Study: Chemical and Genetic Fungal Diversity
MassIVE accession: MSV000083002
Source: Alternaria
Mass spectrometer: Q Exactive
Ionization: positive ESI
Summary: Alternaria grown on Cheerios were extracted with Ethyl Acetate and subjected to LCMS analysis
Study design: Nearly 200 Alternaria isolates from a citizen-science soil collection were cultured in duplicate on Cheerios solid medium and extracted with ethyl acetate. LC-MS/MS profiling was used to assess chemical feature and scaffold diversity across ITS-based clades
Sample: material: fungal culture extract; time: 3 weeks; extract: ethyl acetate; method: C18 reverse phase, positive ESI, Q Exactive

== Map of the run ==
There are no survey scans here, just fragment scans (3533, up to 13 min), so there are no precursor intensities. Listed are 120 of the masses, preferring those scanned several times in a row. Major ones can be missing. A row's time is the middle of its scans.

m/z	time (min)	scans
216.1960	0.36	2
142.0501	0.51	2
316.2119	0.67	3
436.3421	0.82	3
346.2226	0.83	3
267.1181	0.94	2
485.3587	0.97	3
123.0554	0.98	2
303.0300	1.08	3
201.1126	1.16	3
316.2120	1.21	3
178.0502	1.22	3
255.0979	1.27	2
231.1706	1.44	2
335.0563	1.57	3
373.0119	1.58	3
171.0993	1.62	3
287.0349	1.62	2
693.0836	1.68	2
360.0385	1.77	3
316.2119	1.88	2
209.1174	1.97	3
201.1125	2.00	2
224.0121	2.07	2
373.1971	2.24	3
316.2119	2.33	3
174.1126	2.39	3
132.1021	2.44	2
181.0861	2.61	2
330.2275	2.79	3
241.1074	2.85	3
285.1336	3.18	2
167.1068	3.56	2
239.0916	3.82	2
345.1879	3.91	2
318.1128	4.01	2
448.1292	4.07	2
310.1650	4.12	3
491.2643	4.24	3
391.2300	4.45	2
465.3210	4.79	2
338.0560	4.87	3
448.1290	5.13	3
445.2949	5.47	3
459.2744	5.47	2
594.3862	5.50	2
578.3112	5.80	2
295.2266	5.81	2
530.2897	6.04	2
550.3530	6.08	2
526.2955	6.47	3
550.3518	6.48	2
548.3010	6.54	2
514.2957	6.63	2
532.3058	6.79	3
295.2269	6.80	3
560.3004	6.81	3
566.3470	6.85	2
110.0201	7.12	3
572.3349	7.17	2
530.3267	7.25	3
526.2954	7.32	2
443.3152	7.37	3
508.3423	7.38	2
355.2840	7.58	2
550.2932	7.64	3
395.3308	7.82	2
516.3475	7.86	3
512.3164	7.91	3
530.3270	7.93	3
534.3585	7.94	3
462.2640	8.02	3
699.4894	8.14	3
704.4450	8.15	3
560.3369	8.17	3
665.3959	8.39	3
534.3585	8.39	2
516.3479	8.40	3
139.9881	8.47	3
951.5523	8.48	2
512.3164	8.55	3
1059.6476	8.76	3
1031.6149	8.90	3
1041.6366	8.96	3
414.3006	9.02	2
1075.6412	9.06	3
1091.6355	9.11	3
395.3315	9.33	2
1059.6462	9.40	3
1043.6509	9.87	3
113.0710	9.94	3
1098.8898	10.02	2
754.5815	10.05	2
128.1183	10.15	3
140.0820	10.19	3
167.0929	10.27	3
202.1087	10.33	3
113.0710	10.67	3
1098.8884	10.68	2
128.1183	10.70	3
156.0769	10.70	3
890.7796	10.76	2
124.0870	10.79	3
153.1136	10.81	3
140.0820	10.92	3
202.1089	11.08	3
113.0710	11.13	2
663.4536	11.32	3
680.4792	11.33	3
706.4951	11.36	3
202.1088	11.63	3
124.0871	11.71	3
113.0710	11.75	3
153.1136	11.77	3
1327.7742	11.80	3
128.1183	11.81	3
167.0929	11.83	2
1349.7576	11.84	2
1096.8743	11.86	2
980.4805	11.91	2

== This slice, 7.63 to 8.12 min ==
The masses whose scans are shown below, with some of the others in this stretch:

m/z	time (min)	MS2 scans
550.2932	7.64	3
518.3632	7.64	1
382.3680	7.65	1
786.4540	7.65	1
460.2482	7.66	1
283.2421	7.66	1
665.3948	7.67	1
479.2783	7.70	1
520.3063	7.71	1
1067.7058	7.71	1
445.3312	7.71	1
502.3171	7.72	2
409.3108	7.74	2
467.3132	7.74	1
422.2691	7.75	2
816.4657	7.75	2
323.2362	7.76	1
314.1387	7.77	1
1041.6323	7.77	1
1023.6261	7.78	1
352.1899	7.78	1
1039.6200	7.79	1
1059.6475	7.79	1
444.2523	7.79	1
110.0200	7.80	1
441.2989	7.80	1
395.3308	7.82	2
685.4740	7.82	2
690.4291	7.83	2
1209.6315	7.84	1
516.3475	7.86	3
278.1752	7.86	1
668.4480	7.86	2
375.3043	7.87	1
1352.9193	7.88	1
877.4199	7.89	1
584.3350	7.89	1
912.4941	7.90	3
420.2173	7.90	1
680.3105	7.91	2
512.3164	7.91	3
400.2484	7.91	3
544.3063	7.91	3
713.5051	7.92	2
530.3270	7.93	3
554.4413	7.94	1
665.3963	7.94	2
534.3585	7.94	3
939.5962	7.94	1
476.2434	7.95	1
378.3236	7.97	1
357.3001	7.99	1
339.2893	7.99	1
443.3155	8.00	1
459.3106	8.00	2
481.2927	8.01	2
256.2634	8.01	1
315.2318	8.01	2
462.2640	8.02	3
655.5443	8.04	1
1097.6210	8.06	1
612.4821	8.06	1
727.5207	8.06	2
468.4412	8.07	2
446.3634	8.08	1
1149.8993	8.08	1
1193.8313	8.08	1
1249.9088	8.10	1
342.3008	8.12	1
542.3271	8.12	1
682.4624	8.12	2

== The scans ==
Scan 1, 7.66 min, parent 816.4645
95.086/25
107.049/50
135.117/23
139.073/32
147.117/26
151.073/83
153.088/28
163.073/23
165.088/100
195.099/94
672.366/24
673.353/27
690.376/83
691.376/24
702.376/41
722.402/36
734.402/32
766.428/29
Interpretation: Small ions: 147.117 C11H15+, 135.117 C10H15+, 107.049 C7H7O+, 95.086 C7H11+.

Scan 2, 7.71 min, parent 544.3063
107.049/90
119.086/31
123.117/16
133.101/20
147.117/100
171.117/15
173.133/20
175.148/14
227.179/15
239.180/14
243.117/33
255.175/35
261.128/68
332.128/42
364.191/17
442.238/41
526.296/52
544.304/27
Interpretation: The ion is C34H42NO5+. Estimated probability 0.97.
Peak assignments: m/z 544.304 precursor | m/z 526.296 C34H40NO4+ loss of H2O | m/z 442.238 C29H32NO3+ loss of C5H10O2 | m/z 364.191 C23H26NO3+ loss of C11H16O2 | m/z 332.128 C21H18NO3+ | m/z 261.128 C19H17O+ | m/z 255.175 C18H23O+ | m/z 243.117 C19H15+ | m/z 239.180 C18H23+ | m/z 227.179 C17H23+ | m/z 175.148 C13H19+ | m/z 173.133 C13H17+ | m/z 171.117 C13H15+ | m/z 147.117 C11H15+ | m/z 133.101 C10H13+ | m/z 123.117 C9H15+ | m/z 119.086 C9H11+ | m/z 107.049 C7H7O+

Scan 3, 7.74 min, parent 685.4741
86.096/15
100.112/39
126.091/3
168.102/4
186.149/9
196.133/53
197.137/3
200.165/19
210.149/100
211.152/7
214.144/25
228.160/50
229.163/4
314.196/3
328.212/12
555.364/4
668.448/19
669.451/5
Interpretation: Likely formula C35H61N3O9 ([M+NH4]+, ion C35H65N4O9+). Estimated probability 1.00.
Peak assignments: m/z 668.448 C35H62N3O9+ loss of NH3 | m/z 328.212 C17H30NO5+ | m/z 228.160 C12H22NO3+ | m/z 214.144 C11H20NO3+ | m/z 210.149 C12H20NO2+ | m/z 200.165 C11H22NO2+ | m/z 196.133 C11H18NO2+ | m/z 186.149 C10H20NO2+ | m/z 168.102 C9H14NO2+ | m/z 100.112 C6H14N+ | m/z 86.096 C5H12N+
Possible structures for C35H61N3O9 [M+NH4]+ (probability): 0.10 Enniatin A1, CCC(C)C1C(=O)OC(C(C)C)C(=O)N(C)C(C(C)CC)C(=O)OC(C(C)C)C(=O)N(C)C(C(C)C)C(=O)OC(C(C)C)C(=O)N1C | 0.03 CCC(C)C1C(=O)OC(C(C)C)C(=O)N(C)C(CC(C)C)C(=O)OC(C(C)C)C(=O)N(C)C(C(C)C)C(=O)OC(C(C)C)C(=O)N1C | 0.87 something else

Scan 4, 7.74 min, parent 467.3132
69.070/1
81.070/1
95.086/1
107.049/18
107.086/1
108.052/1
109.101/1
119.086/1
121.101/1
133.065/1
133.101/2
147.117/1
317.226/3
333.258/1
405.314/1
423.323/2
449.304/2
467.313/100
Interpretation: Likely formula C28H44O4 ([M+Na]+, ion C28H44NaO4+). A better scan would help confirm this. Estimated probability 0.75.
Peak assignments: m/z 467.313 precursor | m/z 449.304 C28H42NaO3+ loss of H2O | m/z 423.323 C27H44NaO2+ loss of CO2 | m/z 405.314 C27H42NaO+ loss of CH2O3 | m/z 333.258 C25H33+ | m/z 147.117 C11H15+ | m/z 133.101 C10H13+ | m/z 133.065 C9H9O+ | m/z 119.086 C9H11+ | m/z 109.101 C8H13+ | m/z 107.086 C8H11+ | m/z 107.049 C7H7O+ | m/z 95.086 C7H11+ | m/z 81.070 C6H9+ | m/z 69.070 C5H9+

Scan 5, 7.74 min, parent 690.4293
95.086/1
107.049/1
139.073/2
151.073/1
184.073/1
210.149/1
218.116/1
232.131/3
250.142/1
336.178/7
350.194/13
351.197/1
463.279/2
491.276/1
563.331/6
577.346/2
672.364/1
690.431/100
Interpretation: Elutes with scan 3, and the two masses fit one molecule, C35H61N3O9, as [M+NH4]+ there and [M+Na]+ here. The ion is then C35H61N3NaO9+.
Peak assignments: m/z 690.431 precursor | m/z 577.346 C29H50N2NaO8+ loss of C6H11NO | m/z 563.331 C28H48N2NaO8+ loss of C7H13NO | m/z 491.276 C26H39N2O7+ | m/z 350.194 C17H29NNaO5+ | m/z 336.178 C16H27NNaO5+ | m/z 250.142 C12H21NNaO3+ | m/z 232.131 C12H19NNaO2+ | m/z 218.116 C11H17NNaO2+ | m/z 210.149 C12H20NO2+ | m/z 151.073 C7H12NaO2+ | m/z 139.073 C6H12NaO2+ | m/z 107.049 C7H7O+ | m/z 95.086 C7H11+

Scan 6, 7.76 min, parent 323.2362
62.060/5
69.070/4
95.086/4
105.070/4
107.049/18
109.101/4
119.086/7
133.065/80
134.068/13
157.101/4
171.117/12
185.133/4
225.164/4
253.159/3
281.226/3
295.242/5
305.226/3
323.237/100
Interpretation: Formula candidates: C23H31O+ 0.84. If C23H31O+: fragment formulas: 305.226 C23H29+, 295.242 C22H31+, 281.226 C21H29+, 225.164 C17H21+, 185.133 C14H17+, 171.117 C13H15+, 157.101 C12H13+, 133.065 C9H9O+, 119.086 C9H11+, 109.101 C8H13+, 107.049 C7H7O+, 105.070 C8H9+, 95.086 C7H11+, 69.070 C5H9+.

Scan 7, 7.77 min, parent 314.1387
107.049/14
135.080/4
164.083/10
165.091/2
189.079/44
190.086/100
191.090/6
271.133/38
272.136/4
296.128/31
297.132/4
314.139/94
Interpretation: The ion is C18H20NO4+. Estimated probability 0.99.
Peak assignments: m/z 314.139 precursor | m/z 296.128 C18H18NO3+ loss of H2O | m/z 271.133 C17H19O3+ loss of HNCO | m/z 190.086 C11H12NO2+ loss of C7H8O2 | m/z 189.079 C11H11NO2+• | m/z 135.080 C9H11O+ loss of C9H9NO3 | m/z 107.049 C7H7O+

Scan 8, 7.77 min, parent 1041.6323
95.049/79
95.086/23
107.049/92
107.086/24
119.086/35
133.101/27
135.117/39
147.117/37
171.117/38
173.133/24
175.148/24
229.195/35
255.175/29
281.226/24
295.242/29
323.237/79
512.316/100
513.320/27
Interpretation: Small ions: 173.133 C13H17+, 171.117 C13H15+, 147.117 C11H15+, 135.117 C10H15+, 133.101 C10H13+, 119.086 C9H11+, 107.086 C8H11+, 107.049 C7H7O+, 95.086 C7H11+, 95.049 C6H7O+.

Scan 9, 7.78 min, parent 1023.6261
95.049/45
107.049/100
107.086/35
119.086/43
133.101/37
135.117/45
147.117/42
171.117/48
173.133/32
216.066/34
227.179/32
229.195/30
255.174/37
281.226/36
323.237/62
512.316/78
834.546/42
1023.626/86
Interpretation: Ion formula probably C68H83N2O6+. This ion alone may not settle the call. Estimated probability 0.66.
Peak assignments: m/z 1023.626 precursor | m/z 834.546 C57H72NO4+ loss of C11H11NO2 | m/z 512.316 C34H42NO3+ | m/z 323.237 C23H31O+ | m/z 281.226 C21H29+ | m/z 255.174 C18H23O+ | m/z 229.195 C17H25+ | m/z 227.179 C17H23+ | m/z 216.066 C12H10NO3+ | m/z 173.133 C13H17+ | m/z 171.117 C13H15+ | m/z 147.117 C11H15+ | m/z 135.117 C10H15+ | m/z 133.101 C10H13+ | m/z 119.086 C9H11+ | m/z 107.086 C8H11+ | m/z 107.049 C7H7O+ | m/z 95.049 C6H7O+

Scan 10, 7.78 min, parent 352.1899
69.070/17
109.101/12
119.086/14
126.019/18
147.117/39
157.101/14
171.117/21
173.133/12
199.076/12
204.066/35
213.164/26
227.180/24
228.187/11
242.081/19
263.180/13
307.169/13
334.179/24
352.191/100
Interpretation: Ion formula probably C22H26NO3+. Estimated probability 0.81.
Peak assignments: m/z 352.191 precursor | m/z 334.179 C22H24NO2+ loss of H2O | m/z 307.169 C21H23O2+ loss of CH3NO | m/z 263.180 C20H23+ loss of C2H3NO3 | m/z 242.081 C14H12NO3+ loss of C8H14 | m/z 227.180 C17H23+ loss of C5H3NO3 | m/z 213.164 C16H21+ loss of C6H5NO3 | m/z 204.066 C11H10NO3+ loss of C11H16 | m/z 199.076 C13H11O2+ loss of C9H15NO | m/z 173.133 C13H17+ loss of C9H9NO3 | m/z 171.117 C13H15+ loss of C9H11NO3 | m/z 157.101 C12H13+ loss of C10H13NO3 | m/z 147.117 C11H15+ | m/z 126.019 C5H4NO3+ | m/z 119.086 C9H11+ | m/z 109.101 C8H13+ | m/z 69.070 C5H9+

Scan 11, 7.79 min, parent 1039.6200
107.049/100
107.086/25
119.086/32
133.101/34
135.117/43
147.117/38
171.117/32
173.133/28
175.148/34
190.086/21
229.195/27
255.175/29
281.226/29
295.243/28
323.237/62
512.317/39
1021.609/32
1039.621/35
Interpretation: Neutral losses: H2O to 1021.609. Small ions: 173.133 C13H17+, 171.117 C13H15+, 147.117 C11H15+, 135.117 C10H15+, 133.101 C10H13+, 119.086 C9H11+, 107.086 C8H11+, 107.049 C7H7O+.

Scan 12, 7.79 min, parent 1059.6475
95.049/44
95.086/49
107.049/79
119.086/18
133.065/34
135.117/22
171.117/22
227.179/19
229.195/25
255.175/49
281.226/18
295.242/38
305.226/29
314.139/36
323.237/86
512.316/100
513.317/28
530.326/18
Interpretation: Ion formula probably C68H87N2O8+. This ion alone may not settle the call. Estimated probability 0.82.
Peak assignments: m/z 512.316 C34H42NO3+ | m/z 323.237 C23H31O+ | m/z 314.139 C18H20NO4+ | m/z 305.226 C23H29+ | m/z 295.242 C22H31+ | m/z 281.226 C21H29+ | m/z 255.175 C18H23O+ | m/z 229.195 C17H25+ | m/z 227.179 C17H23+ | m/z 171.117 C13H15+ | m/z 135.117 C10H15+ | m/z 133.065 C9H9O+ | m/z 119.086 C9H11+ | m/z 107.049 C7H7O+ | m/z 95.086 C7H11+ | m/z 95.049 C6H7O+

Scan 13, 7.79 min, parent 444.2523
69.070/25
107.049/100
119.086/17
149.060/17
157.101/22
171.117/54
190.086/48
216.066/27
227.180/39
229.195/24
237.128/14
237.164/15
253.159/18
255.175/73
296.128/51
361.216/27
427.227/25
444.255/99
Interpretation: Neutral losses: NH3 to 427.227. Formula candidates: C21H38N3O5S+ 0.53; C29H34NO3+ 0.38. The first would be C21H37N3O5S as [M+H]+. If C21H38N3O5S+: assigned ions: 427.227 C21H35N2O5S+, 361.216 C17H33N2O4S+, 296.128 C10H22N3O5S+, 255.175 C18H23O+, 229.195 C17H25+, 227.180 C17H23+, 190.086 C11H12NO2+, 171.117 C13H15+, 157.101 C12H13+, 149.060 C9H9O2+, 119.086 C9H11+, 107.049 C7H7O+, 69.070 C5H9+.

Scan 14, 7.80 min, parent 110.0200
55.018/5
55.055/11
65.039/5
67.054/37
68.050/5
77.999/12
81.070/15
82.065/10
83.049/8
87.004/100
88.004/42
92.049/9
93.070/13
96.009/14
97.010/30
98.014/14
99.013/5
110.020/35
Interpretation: Likely inorganic or metal-containing ion. A better scan would help confirm this. Estimated probability 0.89.

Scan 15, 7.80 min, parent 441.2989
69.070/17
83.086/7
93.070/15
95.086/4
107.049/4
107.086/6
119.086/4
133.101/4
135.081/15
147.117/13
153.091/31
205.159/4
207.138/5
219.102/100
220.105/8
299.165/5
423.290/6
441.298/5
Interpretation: Ion formula probably C28H41O4+. Estimated probability 0.87.
Peak assignments: m/z 441.298 precursor | m/z 423.290 C28H39O3+ loss of H2O | m/z 299.165 C19H23O3+ loss of C9H18O | m/z 219.102 C13H15O3+ | m/z 207.138 C13H19O2+ | m/z 205.159 C14H21O+ | m/z 153.091 C9H13O2+ | m/z 147.117 C11H15+ | m/z 135.081 C9H11O+ | m/z 133.101 C10H13+ | m/z 119.086 C9H11+ | m/z 107.086 C8H11+ | m/z 107.049 C7H7O+ | m/z 95.086 C7H11+ | m/z 93.070 C7H9+ | m/z 83.086 C6H11+ | m/z 69.070 C5H9+

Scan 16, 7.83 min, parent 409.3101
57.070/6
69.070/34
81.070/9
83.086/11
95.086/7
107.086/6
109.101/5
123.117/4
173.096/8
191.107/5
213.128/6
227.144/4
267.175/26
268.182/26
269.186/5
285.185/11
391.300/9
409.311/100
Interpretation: Ion formula probably C28H41O2+. Estimated probability 0.81.
Peak assignments: m/z 409.311 precursor | m/z 391.300 C28H39O+ loss of H2O | m/z 285.185 C19H25O2+ loss of C9H16 | m/z 268.182 C19H24O+• | m/z 267.175 C19H23O+ loss of C9H18O | m/z 227.144 C16H19O+ loss of C12H22O | m/z 213.128 C15H17O+ loss of C13H24O | m/z 191.107 C12H15O2+ | m/z 173.096 C12H13O+ | m/z 123.117 C9H15+ | m/z 109.101 C8H13+ | m/z 107.086 C8H11+ | m/z 95.086 C7H11+ | m/z 83.086 C6H11+ | m/z 81.070 C6H9+ | m/z 69.070 C5H9+ | m/z 57.070 C4H9+

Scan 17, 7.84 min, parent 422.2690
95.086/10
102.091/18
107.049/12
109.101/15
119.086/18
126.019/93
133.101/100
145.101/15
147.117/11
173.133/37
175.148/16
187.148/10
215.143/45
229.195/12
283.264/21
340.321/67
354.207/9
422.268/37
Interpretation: The ion is C27H36NO3+. Estimated probability 0.95.
Peak assignments: m/z 422.268 precursor | m/z 354.207 C22H28NO3+ loss of C5H8 | m/z 229.195 C17H25+ loss of C10H11NO3 | m/z 215.143 C15H19O+ | m/z 187.148 C14H19+ | m/z 175.148 C13H19+ | m/z 173.133 C13H17+ | m/z 147.117 C11H15+ | m/z 145.101 C11H13+ | m/z 133.101 C10H13+ | m/z 126.019 C5H4NO3+ | m/z 119.086 C9H11+ | m/z 109.101 C8H13+ | m/z 107.049 C7H7O+ | m/z 102.091 C5H12NO+ | m/z 95.086 C7H11+

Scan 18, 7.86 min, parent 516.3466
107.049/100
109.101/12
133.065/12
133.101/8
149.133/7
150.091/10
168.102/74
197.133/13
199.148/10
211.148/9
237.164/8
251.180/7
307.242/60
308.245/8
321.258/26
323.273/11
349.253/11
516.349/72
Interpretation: Formula candidates: C34H46NO3+ 0.58. If C34H46NO3+: assigned product ions: 349.253 C25H33O+, 323.273 C24H35+, 321.258 C24H33+, 307.242 C23H31+, 251.180 C19H23+, 237.164 C18H21+, 211.148 C16H19+, 199.148 C15H19+, 197.133 C15H17+, 168.102 C9H14NO2+, 150.091 C9H12NO+, 149.133 C11H17+, 133.101 C10H13+, 133.065 C9H9O+, 109.101 C8H13+, 107.049 C7H7O+.

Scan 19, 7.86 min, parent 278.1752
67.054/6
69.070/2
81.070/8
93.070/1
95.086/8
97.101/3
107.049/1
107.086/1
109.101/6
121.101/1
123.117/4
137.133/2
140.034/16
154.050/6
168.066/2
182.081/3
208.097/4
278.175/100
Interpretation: Likely formula C16H23NO3 ([M+H]+, ion C16H24NO3+). Estimated probability 0.90.
Peak assignments: m/z 278.175 precursor | m/z 208.097 C11H14NO3+ loss of C5H10 | m/z 182.081 C9H12NO3+ loss of C7H12 | m/z 168.066 C8H10NO3+ loss of C8H14 | m/z 154.050 C7H8NO3+ loss of C9H16 | m/z 140.034 C6H6NO3+ loss of C10H18 | m/z 137.133 C10H17+ loss of C6H7NO3 | m/z 123.117 C9H15+ loss of C7H9NO3 | m/z 109.101 C8H13+ loss of C8H11NO3 | m/z 107.086 C8H11+ loss of C8H13NO3 | m/z 107.049 C7H7O+ loss of C9H17NO2 | m/z 97.101 C7H13+ loss of C9H11NO3 | m/z 95.086 C7H11+ loss of C9H13NO3 | m/z 93.070 C7H9+ loss of C9H15NO3 | m/z 81.070 C6H9+ loss of C10H15NO3 | m/z 69.070 C5H9+ | m/z 67.054 C5H7+
Possible structures for C16H23NO3 [M+H]+ (probability): 0.33 Cordypyridone B, C=CC1(C)CC(C)CC(C)C1c1c(O)ccn(O)c1=O | 0.16 CC1CC(C)C2c3c(ccn(O)c3=O)OC(C)C2(C)C1 | 0.12 C=CCC1CC(C)CC(C)C1c1c(O)ccn(O)c1=O | 0.10 Hypocrellutin A, CC1CC(C)C2c3c(ccn(O)c3=O)OC(C)(C1)C2C | 0.29 something else

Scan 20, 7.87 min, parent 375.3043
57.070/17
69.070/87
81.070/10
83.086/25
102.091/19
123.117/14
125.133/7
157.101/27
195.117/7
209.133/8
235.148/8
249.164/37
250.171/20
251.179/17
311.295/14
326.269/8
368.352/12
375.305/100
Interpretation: The ion is C28H39+. Estimated probability 1.00.
Peak assignments: m/z 375.305 precursor | m/z 251.179 C19H23+ loss of C9H16 | m/z 250.171 C19H22+• | m/z 249.164 C19H21+ loss of C9H18 | m/z 235.148 C18H19+ loss of C10H20 | m/z 209.133 C16H17+ loss of C12H22 | m/z 195.117 C15H15+ loss of C13H24 | m/z 157.101 C12H13+ | m/z 125.133 C9H17+ | m/z 123.117 C9H15+ | m/z 83.086 C6H11+ | m/z 81.070 C6H9+ | m/z 69.070 C5H9+ | m/z 57.070 C4H9+

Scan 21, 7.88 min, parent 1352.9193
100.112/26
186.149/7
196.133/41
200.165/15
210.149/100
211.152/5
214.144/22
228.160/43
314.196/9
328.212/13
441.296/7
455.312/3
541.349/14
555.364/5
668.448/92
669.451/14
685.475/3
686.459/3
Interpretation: Comes out with scan 3, and together they fit one molecule, C35H61N3O9, as [M+NH4]+ there and [2M+NH4]+ here. [2M+NH4]+ of C35H61N3O9; a weak lead is CCC(C)C1C(=O)OC(C(C)C)C(=O)N(C)C(CC(C)C)C(=O)OC(C(C)C)C(=O)N(C)C(C(C)C)C(=O)OC(C(C)C)C(=O)N1C or something close to it. Estimated probability 0.52. Class: Peptidomimetics. This ion alone may not settle the call.
Peak assignments: m/z 328.212 C17H30NO5+ | m/z 314.196 C16H28NO5+ | m/z 228.160 C12H22NO3+ | m/z 214.144 C11H20NO3+ | m/z 210.149 C12H20NO2+ | m/z 200.165 C11H22NO2+ | m/z 196.133 C11H18NO2+ | m/z 186.149 C10H20NO2+ | m/z 100.112 C6H14N+

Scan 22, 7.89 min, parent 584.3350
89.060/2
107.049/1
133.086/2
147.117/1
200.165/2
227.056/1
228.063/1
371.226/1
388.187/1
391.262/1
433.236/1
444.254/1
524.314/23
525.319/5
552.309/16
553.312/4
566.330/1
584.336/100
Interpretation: Neutral losses: CH4O to 552.309, C2H4O2 to 524.314. Small ions: 133.086 C6H13O3+, 107.049 C7H7O+, 89.060 C4H9O2+.

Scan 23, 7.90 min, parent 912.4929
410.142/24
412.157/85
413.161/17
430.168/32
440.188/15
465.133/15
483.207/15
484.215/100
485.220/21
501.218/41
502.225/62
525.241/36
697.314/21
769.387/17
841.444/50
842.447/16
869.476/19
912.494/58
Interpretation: Unassigned.

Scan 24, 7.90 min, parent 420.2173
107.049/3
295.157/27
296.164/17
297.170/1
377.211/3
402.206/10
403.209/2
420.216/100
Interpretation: Ion formula probably C26H30NO4+. Estimated probability 0.73.
Peak assignments: m/z 420.216 precursor | m/z 402.206 C26H28NO3+ loss of H2O | m/z 377.211 C25H29O3+ loss of HNCO | m/z 296.164 C19H22NO2+ loss of C7H8O2 | m/z 295.157 C19H21NO2+• | m/z 107.049 C7H7O+

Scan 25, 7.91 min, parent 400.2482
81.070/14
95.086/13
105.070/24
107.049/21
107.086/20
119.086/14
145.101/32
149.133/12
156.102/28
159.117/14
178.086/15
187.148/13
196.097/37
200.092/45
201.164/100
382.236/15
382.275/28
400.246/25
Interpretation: Likely formula C24H33NO4 ([M+H]+, ion C24H34NO4+). Estimated probability 0.98.
Peak assignments: m/z 400.246 precursor | m/z 201.164 C15H21+ loss of C9H13NO4 | m/z 200.092 C9H14NO4+ | m/z 196.097 C10H14NO3+ | m/z 187.148 C14H19+ | m/z 178.086 C10H12NO2+ | m/z 159.117 C12H15+ | m/z 156.102 C8H14NO2+ | m/z 149.133 C11H17+ | m/z 145.101 C11H13+ | m/z 119.086 C9H11+ | m/z 107.086 C8H11+ | m/z 107.049 C7H7O+ | m/z 105.070 C8H9+ | m/z 95.086 C7H11+ | m/z 81.070 C6H9+
Possible structures for C24H33NO4 [M+H]+ (probability): 0.17 CC=CC=CC1C=CC2CC(C)CCC2C1(C)C(=O)C1C(=O)NC(C(C)O)C1=O | 0.07 CC=CC=CC1C=CC2CC(C)CCC2C1(C)C(=O)C1=C(O)C(CO)N(C)C1=O (in silico) | 0.76 something else

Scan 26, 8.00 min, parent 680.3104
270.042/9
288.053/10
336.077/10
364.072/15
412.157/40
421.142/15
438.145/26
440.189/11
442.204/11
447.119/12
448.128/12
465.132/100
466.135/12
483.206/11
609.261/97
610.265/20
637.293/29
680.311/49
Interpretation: Unknown.

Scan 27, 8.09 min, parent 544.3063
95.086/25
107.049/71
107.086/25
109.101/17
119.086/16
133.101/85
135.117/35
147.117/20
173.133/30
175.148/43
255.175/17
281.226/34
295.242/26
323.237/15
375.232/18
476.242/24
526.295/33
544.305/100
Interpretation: The ion is C34H42NO5+. Estimated probability 0.96.
Peak assignments: m/z 544.305 precursor | m/z 526.295 C34H40NO4+ loss of H2O | m/z 476.242 C29H34NO5+ loss of C5H8 | m/z 375.232 C26H31O2+ loss of C8H11NO3 | m/z 323.237 C23H31O+ | m/z 295.242 C22H31+ | m/z 281.226 C21H29+ | m/z 255.175 C18H23O+ | m/z 175.148 C13H19+ | m/z 173.133 C13H17+ | m/z 147.117 C11H15+ | m/z 135.117 C10H15+ | m/z 133.101 C10H13+ | m/z 119.086 C9H11+ | m/z 109.101 C8H13+ | m/z 107.086 C8H11+ | m/z 107.049 C7H7O+ | m/z 95.086 C7H11+

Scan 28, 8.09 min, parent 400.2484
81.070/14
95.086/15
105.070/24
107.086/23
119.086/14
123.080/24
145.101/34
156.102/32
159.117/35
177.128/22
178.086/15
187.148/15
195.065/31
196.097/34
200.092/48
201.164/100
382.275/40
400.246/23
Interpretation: Likely formula C24H33NO4 ([M+H]+, ion C24H34NO4+). Estimated probability 0.98.
Peak assignments: m/z 400.246 precursor | m/z 201.164 C15H21+ loss of C9H13NO4 | m/z 200.092 C9H14NO4+ | m/z 196.097 C10H14NO3+ | m/z 195.065 C10H11O4+ | m/z 187.148 C14H19+ | m/z 178.086 C10H12NO2+ | m/z 177.128 C12H17O+ | m/z 159.117 C12H15+ | m/z 156.102 C8H14NO2+ | m/z 145.101 C11H13+ | m/z 123.080 C8H11O+ | m/z 119.086 C9H11+ | m/z 107.086 C8H11+ | m/z 105.070 C8H9+ | m/z 95.086 C7H11+ | m/z 81.070 C6H9+
Possible structures for C24H33NO4 [M+H]+ (probability): 0.17 CC=CC=CC1C=CC2CC(C)CCC2C1(C)C(=O)C1C(=O)NC(C(C)O)C1=O | 0.07 CC=CC=CC1C=CC2CC(C)CCC2C1(C)C(=O)C1=C(O)C(CO)N(C)C1=O (in silico) | 0.76 something else

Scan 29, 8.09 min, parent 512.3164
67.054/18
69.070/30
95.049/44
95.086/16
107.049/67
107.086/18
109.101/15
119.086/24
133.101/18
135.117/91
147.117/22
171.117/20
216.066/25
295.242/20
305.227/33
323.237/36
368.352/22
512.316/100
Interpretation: The ion is C34H42NO3+. This ion alone may not settle the call. Estimated probability 0.93.
Peak assignments: m/z 512.316 precursor | m/z 323.237 C23H31O+ loss of C11H11NO2 | m/z 305.227 C23H29+ | m/z 295.242 C22H31+ | m/z 216.066 C12H10NO3+ | m/z 171.117 C13H15+ | m/z 147.117 C11H15+ | m/z 135.117 C10H15+ | m/z 133.101 C10H13+ | m/z 119.086 C9H11+ | m/z 109.101 C8H13+ | m/z 107.086 C8H11+ | m/z 107.049 C7H7O+ | m/z 95.086 C7H11+ | m/z 95.049 C6H7O+ | m/z 69.070 C5H9+ | m/z 67.054 C5H7+

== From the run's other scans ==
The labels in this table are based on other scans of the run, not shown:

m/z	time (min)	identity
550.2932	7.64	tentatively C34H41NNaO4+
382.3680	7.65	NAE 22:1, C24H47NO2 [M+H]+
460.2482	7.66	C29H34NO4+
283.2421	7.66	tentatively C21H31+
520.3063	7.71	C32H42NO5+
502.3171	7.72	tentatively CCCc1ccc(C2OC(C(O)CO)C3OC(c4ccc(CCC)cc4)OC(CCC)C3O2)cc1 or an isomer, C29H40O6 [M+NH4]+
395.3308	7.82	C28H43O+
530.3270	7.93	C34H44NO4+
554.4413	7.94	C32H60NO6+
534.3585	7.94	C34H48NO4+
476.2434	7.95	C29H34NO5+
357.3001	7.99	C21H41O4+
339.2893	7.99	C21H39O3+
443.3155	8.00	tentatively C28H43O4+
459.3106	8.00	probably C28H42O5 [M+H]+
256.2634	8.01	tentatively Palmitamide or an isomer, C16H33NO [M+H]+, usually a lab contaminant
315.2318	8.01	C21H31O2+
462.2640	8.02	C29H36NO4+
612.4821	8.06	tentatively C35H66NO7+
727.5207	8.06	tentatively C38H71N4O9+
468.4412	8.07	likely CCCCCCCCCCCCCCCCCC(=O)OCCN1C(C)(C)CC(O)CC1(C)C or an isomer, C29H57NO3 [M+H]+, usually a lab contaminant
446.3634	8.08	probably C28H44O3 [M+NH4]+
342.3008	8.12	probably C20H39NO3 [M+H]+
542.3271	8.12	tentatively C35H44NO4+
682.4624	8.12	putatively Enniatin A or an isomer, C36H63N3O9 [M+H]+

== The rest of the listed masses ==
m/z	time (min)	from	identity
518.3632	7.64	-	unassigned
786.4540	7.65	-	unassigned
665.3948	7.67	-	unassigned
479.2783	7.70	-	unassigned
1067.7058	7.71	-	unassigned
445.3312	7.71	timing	probably [M+H]+ of the molecule that gives 467.3132 (C28H44O4)
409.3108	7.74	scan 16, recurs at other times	tentatively C28H41O2+ (perhaps background, or a peak's tail)
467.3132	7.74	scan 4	probably C28H44O4 [M+Na]+
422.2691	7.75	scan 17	C27H36NO3+
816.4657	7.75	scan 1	unassigned
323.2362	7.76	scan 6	unassigned
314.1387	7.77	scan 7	C18H20NO4+
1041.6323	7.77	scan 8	unassigned
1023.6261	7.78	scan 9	tentatively C68H83N2O6+
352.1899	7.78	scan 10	tentatively C22H26NO3+
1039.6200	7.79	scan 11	unassigned
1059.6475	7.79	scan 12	tentatively C68H87N2O8+
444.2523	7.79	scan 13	unassigned
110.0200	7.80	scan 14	probably an inorganic or metal-containing ion
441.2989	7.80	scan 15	tentatively C28H41O4+
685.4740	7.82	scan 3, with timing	probably [M+NH4]+ of the molecule that gives 1352.9193 (C35H61N3O9)
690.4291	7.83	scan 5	probably C35H61N3O9 [M+Na]+
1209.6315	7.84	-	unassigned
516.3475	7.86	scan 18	unassigned
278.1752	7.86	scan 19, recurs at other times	probably C16H23NO3 [M+H]+ (perhaps background, or a peak's tail)
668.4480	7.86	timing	probably [M+H]+ of the molecule that gives 1352.9193 (C35H61N3O9)
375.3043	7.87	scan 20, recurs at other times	C28H39+ (perhaps background, or a peak's tail)
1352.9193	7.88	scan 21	tentatively CCC(C)C1C(=O)OC(C(C)C)C(=O)N(C)C(CC(C)C)C(=O)OC(C(C)C)C(=O)N(C)C(C(C)C)C(=O)OC(C(C)C)C(=O)N1C or an isomer, C35H61N3O9 [2M+NH4]+
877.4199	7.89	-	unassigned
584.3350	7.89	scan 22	unassigned
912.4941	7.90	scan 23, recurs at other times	unassigned (perhaps background, or a peak's tail)
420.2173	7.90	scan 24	tentatively C26H30NO4+
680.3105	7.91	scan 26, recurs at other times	unassigned (perhaps background, or a peak's tail)
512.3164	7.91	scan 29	probably C34H42NO3+
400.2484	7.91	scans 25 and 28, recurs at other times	probably C24H33NO4 [M+H]+ (perhaps background, or a peak's tail)
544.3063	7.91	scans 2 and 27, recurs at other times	C34H42NO5+ (perhaps background, or a peak's tail)
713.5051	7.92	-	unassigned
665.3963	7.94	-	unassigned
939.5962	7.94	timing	probably [2M+Na]+ of the molecule that gives 459.3106 (C28H42O5)
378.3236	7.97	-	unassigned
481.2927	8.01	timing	probably [M+Na]+ of the molecule that gives 459.3106 (C28H42O5)
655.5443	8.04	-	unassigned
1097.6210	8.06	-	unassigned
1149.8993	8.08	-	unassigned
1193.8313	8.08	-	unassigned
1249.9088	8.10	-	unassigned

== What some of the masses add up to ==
- At 7.74 min, 2 masses probably come from one molecule, C28H44O4: 467.3132 [M+Na]+ and 445.3312 [M+H]+.
- At 7.88 min, 3 masses probably come from one molecule, tentatively CCC(C)C1C(=O)OC(C(C)C)C(=O)N(C)C(CC(C)C)C(=O)OC(C(C)C)C(=O)N(C)C(C(C)C)C(=O)OC(C(C)C)C(=O)N1C or an isomer (C35H61N3O9): 1352.9193 [2M+NH4]+, 668.4480 [M+H]+ and 685.4740 [M+NH4]+.
- At 8.00 min, 3 masses probably come from one molecule, C28H42O5: 459.3106 [M+H]+, 481.2927 [M+Na]+ and 939.5962 [2M+Na]+.